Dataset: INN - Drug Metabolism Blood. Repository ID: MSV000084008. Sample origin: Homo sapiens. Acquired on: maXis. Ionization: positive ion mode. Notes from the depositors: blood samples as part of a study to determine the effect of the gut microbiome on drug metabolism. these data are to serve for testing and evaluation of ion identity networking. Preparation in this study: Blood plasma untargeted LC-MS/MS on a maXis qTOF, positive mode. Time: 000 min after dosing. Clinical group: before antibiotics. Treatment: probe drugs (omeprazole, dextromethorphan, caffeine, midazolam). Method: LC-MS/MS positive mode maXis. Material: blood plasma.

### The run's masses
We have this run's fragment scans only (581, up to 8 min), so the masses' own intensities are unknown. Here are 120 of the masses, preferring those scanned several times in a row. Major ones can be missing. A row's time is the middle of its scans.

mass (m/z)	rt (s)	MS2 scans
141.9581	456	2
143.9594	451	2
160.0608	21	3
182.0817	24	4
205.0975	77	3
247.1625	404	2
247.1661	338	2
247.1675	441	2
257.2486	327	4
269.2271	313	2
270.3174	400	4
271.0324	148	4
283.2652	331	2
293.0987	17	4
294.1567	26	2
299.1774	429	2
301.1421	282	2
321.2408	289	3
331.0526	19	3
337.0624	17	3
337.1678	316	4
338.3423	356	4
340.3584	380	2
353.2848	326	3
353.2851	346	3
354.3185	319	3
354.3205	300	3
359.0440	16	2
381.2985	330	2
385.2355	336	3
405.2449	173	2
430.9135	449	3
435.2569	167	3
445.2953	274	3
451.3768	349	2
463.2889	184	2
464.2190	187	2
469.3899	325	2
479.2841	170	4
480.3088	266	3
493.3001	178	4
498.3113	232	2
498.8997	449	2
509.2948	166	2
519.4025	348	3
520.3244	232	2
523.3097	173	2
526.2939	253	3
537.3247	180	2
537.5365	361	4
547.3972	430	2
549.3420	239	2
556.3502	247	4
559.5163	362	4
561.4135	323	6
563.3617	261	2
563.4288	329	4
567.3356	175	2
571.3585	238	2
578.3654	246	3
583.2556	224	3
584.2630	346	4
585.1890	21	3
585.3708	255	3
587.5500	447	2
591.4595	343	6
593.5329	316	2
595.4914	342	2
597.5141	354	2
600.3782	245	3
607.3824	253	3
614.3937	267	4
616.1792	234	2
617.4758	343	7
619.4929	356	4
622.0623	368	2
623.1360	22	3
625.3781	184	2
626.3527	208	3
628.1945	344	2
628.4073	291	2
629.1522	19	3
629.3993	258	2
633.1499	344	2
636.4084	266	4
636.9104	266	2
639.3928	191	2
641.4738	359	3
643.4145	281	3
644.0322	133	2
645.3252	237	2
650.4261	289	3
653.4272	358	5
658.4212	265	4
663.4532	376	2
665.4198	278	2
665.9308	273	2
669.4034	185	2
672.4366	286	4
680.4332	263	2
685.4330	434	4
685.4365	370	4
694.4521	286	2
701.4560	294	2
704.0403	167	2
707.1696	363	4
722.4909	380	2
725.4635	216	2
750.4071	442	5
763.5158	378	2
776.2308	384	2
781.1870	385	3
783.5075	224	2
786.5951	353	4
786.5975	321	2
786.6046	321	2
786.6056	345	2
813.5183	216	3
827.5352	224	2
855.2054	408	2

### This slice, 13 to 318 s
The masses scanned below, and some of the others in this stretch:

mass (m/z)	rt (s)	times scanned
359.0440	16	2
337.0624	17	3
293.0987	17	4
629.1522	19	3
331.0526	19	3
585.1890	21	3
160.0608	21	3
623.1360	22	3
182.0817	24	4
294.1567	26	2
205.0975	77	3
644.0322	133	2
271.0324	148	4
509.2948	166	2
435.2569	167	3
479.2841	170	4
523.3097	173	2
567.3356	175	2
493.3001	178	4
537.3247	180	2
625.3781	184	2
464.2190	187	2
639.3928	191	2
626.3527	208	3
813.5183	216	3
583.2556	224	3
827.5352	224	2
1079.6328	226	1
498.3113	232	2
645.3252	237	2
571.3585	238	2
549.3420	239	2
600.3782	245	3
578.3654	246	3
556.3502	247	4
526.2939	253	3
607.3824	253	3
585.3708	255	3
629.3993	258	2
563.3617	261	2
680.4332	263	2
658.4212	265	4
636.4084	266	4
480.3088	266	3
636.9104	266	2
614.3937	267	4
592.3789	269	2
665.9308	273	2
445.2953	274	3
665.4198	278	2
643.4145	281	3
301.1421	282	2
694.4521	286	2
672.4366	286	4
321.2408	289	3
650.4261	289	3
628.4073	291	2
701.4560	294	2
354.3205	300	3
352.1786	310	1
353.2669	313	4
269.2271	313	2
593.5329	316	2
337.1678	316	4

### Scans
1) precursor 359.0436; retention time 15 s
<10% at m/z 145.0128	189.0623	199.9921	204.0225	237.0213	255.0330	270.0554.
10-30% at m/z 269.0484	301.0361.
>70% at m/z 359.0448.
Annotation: Formula candidates: C15H11N4O5S+ 0.08.

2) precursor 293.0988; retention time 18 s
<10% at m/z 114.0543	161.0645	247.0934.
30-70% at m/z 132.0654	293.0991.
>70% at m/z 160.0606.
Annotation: C10H16N2O8, seen as [M+H]+. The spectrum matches EDTA, O=C(O)CN(CCN(CC(=O)O)CC(=O)O)CC(=O)O (MSI level 2).
Annotated peaks:
- 293.0991: C10H17N2O8+ precursor
- 247.0934: C9H15N2O6+ (CH2O2 lost)
- 160.0606: C6H10NO4+
- 132.0654: C5H10NO3+
- 114.0543: C5H8NO2+

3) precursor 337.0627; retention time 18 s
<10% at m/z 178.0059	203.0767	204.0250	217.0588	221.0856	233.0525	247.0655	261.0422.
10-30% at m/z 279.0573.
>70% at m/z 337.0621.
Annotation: Appears at about the same time as scan 2, and the two masses fit one molecule, C10H16N2O8, as [M+H]+ there and [M+2Na-H]+ here. From this scan alone: Formula candidates: C18H13N2O3S+ 0.08.

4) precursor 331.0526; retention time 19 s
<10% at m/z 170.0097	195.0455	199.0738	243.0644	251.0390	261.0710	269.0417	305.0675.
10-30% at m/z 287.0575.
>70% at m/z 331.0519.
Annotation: Elutes with scan 2, and the two masses fit one molecule, C10H16N2O8, as [M+H]+ there and [M+K]+ here. That would make the ion C10H16KN2O8+.

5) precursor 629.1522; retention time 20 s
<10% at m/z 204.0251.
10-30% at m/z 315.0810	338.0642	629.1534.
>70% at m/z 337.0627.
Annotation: Formula candidates: C30H29O15+ 0.30.

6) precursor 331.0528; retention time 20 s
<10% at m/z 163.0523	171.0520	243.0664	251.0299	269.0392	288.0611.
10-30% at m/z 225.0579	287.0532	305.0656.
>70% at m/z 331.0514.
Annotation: Appears at about the same time as scan 2, and the two masses fit one molecule, C10H16N2O8, as [M+H]+ there and [M+K]+ here. So this ion is probably C10H16KN2O8+.

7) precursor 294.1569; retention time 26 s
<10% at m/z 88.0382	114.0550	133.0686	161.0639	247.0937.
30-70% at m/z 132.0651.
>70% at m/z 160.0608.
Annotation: Likely formula C12H23NO7 ([M+H]+, ion C12H24NO7+). (p = 0.77).
Annotated peaks:
- 160.0608: C6H10NO4+
- 132.0651: C5H10NO3+

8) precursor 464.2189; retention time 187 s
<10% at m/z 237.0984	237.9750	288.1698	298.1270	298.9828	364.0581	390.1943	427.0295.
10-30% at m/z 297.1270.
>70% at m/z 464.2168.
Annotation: Not annotated.

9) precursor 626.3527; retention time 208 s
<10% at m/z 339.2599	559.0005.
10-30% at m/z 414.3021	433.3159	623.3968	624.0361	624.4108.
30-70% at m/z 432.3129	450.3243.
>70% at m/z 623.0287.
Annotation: Likely formula C32H51NO11 ([M+H]+, ion C32H52NO11+). Much of the strong signal is not assigned to this ion.

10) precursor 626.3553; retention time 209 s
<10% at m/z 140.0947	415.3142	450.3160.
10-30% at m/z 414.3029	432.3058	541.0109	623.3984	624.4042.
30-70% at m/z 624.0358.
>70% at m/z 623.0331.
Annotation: Best ion formula, uncertain: C32H52NO11+. A better scan would help confirm this. Much of the strong signal is not assigned to this ion.

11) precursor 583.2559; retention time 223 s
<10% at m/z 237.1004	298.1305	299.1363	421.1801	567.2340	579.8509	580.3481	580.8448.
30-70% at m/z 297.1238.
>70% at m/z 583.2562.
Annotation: Best ion formula, uncertain: C33H35N4O6+. (p = 0.84).
Annotated peaks:
- 583.2562: C33H35N4O6+ precursor
- 297.1238: C17H17N2O3+

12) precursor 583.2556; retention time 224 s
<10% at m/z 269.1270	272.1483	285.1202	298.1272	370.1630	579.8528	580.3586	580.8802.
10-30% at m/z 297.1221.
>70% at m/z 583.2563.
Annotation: Best ion formula, uncertain: C33H35N4O6+. (p = 0.68).
Annotated peaks:
- 583.2563: C33H35N4O6+ precursor
- 272.1483: C13H22NO5+
Chance of each structure for C33H34N4O6 [M+H]+:
- C=CC1=C(C)C(=O)NC1=Cc1[nH]c(Cc2[nH]c3c(c2CCC(=O)O)C(C)C2=C(C=C)C(=O)NC2=C3)c(CCC(=O)O)c1C 0.17
- COc1cn2c(c(Cc3c4n(cc(OC)c3=O)-c3c(ccnc3CC(C)C)C4O)c1=O)C(=O)c1ccnc(CC(C)C)c1-2 (in silico) 0.09
- other 0.74

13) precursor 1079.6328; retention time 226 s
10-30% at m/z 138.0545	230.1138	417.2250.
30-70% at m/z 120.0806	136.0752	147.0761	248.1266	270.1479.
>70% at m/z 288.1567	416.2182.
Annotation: No annotation.

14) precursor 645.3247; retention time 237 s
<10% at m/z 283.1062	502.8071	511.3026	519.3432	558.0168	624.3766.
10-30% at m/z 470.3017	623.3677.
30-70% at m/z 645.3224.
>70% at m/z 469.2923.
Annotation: Best ion formula, uncertain: C33H50NaO11+. (p = 0.78).
Annotated peaks:
- 645.3224: C33H50NaO11+ precursor
- 469.2923: C27H42NaO5+

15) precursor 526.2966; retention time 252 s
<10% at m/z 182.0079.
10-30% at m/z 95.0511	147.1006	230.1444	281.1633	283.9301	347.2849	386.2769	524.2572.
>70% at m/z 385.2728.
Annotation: A weak lead: LPE 22:6, C27H44NO7P, [M+H]+. (p = 0.64).
Annotated peaks:
- 385.2728: C25H37O3+
- 147.1006: C7H15O3+

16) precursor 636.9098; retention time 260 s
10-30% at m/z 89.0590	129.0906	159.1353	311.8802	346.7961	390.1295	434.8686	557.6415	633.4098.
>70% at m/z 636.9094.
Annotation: By mass alone: 89.0590 C4H9O2+.

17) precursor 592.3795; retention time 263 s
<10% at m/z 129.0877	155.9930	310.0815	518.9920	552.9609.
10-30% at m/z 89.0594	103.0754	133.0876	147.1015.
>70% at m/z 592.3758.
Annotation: By mass alone: 89.0594 C4H9O2+.

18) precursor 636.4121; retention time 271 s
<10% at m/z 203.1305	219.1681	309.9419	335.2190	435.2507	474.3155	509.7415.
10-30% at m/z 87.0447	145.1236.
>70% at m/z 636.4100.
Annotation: Best ion formula, uncertain: C28H62NO14+. The call may need more than this one scan.

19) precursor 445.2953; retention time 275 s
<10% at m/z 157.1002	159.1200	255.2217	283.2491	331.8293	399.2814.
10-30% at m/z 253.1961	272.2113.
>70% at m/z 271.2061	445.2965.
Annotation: Best ion formula, uncertain: C27H41O5+. A better scan would help confirm this. (p = 0.79).
Annotated peaks:
- 445.2965: C27H41O5+ precursor
- 271.2061: C19H27O+
- 253.1961: C19H25+
- 157.1002: C12H13+

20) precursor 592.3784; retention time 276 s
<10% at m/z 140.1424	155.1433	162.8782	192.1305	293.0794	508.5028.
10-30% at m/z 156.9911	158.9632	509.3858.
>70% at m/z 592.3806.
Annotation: By mass alone: 140.1424 C9H18N+.

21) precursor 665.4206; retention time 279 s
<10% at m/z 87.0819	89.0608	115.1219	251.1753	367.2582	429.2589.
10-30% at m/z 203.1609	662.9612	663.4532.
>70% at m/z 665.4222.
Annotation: By mass alone: 115.1219 C6H15N2+, 89.0608 C4H9O2+.

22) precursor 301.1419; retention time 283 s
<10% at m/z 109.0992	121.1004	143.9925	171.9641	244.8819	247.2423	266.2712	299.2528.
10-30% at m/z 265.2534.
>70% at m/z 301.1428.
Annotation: Best ion formula, uncertain: C16H22NaO4+. A better scan would help confirm this.

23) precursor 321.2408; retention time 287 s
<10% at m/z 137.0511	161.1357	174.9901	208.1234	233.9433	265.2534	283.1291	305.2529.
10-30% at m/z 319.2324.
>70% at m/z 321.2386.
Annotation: Best ion formula, uncertain: C20H33O3+. A better scan would help confirm this.

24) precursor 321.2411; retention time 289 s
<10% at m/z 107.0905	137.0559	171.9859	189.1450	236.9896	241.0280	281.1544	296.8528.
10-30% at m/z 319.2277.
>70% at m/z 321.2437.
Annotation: Ion formula C20H33O3+; adduct and structure open. A better scan would help confirm this.

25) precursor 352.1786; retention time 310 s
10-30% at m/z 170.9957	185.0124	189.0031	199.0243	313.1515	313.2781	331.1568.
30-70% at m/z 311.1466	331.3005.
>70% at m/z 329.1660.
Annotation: Unassigned.

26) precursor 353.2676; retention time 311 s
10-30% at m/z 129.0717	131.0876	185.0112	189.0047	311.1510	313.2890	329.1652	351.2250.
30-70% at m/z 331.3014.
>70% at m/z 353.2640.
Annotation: Ion formula C19H38NaO4+; adduct and structure open. This ion alone may not settle the call. Much of the strong signal is not assigned to this ion.

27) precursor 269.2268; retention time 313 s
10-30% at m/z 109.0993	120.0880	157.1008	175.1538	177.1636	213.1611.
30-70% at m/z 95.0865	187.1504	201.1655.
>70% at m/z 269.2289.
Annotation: Ion formula C20H29+; adduct and structure open. A better scan would help confirm this. (p = 0.95).
Annotated peaks:
- 269.2289: C20H29+ precursor
- 201.1655: C15H21+ (C5H8 lost)
- 187.1504: C14H19+ (C6H10 lost)
- 177.1636: C13H21+ (C7H8 lost)
- 157.1008: C12H13+
- 109.0993: C8H13+
- 95.0865: C7H11+

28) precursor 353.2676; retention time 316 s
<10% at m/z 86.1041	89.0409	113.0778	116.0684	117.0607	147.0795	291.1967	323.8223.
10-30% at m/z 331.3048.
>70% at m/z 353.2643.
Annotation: Ion formula C19H38NaO4+; adduct and structure open. This ion alone may not settle the call.

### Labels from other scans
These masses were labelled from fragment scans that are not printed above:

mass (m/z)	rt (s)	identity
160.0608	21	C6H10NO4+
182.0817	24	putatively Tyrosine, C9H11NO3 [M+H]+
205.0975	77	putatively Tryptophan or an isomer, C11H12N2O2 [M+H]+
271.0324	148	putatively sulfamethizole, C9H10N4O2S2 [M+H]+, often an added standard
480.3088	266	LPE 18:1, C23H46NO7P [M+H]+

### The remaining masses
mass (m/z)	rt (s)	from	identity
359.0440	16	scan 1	unassigned
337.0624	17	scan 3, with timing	probably [M+2Na-H]+ of the molecule that gives 293.0987 (putatively EDTA), usually a lab contaminant
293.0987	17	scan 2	putatively EDTA, C10H16N2O8 [M+H]+, usually a lab contaminant
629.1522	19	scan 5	unassigned
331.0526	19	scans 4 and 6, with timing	probably [M+K]+ of the molecule that gives 293.0987 (putatively EDTA), usually a lab contaminant
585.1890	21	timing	probably [2M+H]+ of the molecule that gives 293.0987 (putatively EDTA), usually a lab contaminant
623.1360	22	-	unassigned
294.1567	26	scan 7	probably C12H23NO7 [M+H]+
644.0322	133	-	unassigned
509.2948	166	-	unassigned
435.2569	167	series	likely a PEG-type polymer or detergent, one of a series with steps of C2H4O
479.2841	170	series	likely a PEG-type polymer or detergent, one of a series with steps of C2H4O
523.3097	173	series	likely a PEG-type polymer or detergent, one of a series with steps of C2H4O
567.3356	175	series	likely a PEG-type polymer or detergent, one of a series with steps of C2H4O
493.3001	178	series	likely a PEG-type polymer or detergent, one of a series with steps of C2H4O
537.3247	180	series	likely a PEG-type polymer or detergent, one of a series with steps of C2H4O
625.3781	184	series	likely a PEG-type polymer or detergent, one of a series with steps of C2H4O
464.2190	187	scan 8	unassigned
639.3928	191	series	likely a PEG-type polymer or detergent, one of a series with steps of C2H4O
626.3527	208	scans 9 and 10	probably C32H51NO11 [M+H]+ (the spectrum may be mixed)
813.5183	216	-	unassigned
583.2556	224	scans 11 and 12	tentatively C33H35N4O6+
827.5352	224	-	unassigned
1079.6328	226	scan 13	unassigned
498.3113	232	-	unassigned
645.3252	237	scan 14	tentatively C33H50NaO11+
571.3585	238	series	likely a PEG-type polymer or detergent, one of a series with steps of C2H4O
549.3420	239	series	likely a PEG-type polymer or detergent, one of a series with steps of C2H4O
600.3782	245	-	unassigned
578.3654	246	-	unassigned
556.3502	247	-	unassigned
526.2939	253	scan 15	tentatively LPE 22:6, C27H44NO7P [M+H]+
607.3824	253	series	likely a PEG-type polymer or detergent, one of a series with steps of C2H4O
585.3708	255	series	likely a PEG-type polymer or detergent, one of a series with steps of C2H4O
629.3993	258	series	likely a PEG-type polymer or detergent, one of a series with steps of C2H4O
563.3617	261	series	likely a PEG-type polymer or detergent, one of a series with steps of C2H4O
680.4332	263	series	likely a PEG-type polymer or detergent, one of a series with steps of C2H4O
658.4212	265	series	likely a PEG-type polymer or detergent, one of a series with steps of C2H4O
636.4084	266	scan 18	tentatively C28H62NO14+, in a PEG-type series, so probably a contaminant
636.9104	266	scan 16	unassigned
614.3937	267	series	likely a PEG-type polymer or detergent, one of a series with steps of C2H4O
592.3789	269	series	likely a PEG-type polymer or detergent, one of a series with steps of C2H4O
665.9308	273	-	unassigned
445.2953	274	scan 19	tentatively C27H41O5+
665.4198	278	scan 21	unassigned
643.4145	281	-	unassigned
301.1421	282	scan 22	tentatively C16H22NaO4+
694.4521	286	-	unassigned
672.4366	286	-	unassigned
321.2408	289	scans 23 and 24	tentatively C20H33O3+
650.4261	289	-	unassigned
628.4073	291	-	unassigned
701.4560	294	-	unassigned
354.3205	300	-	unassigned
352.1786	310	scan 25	unassigned
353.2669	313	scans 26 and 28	probably C19H38NaO4+ (the spectrum may be mixed)
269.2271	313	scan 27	probably C20H29+
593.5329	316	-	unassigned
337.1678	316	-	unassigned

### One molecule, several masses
- At 17 s, 4 masses probably come from one molecule, putatively EDTA (C10H16N2O8), usually a lab contaminant: 293.0987 [M+H]+, 331.0526 [M+K]+, 337.0624 [M+2Na-H]+ and 585.1890 [2M+H]+.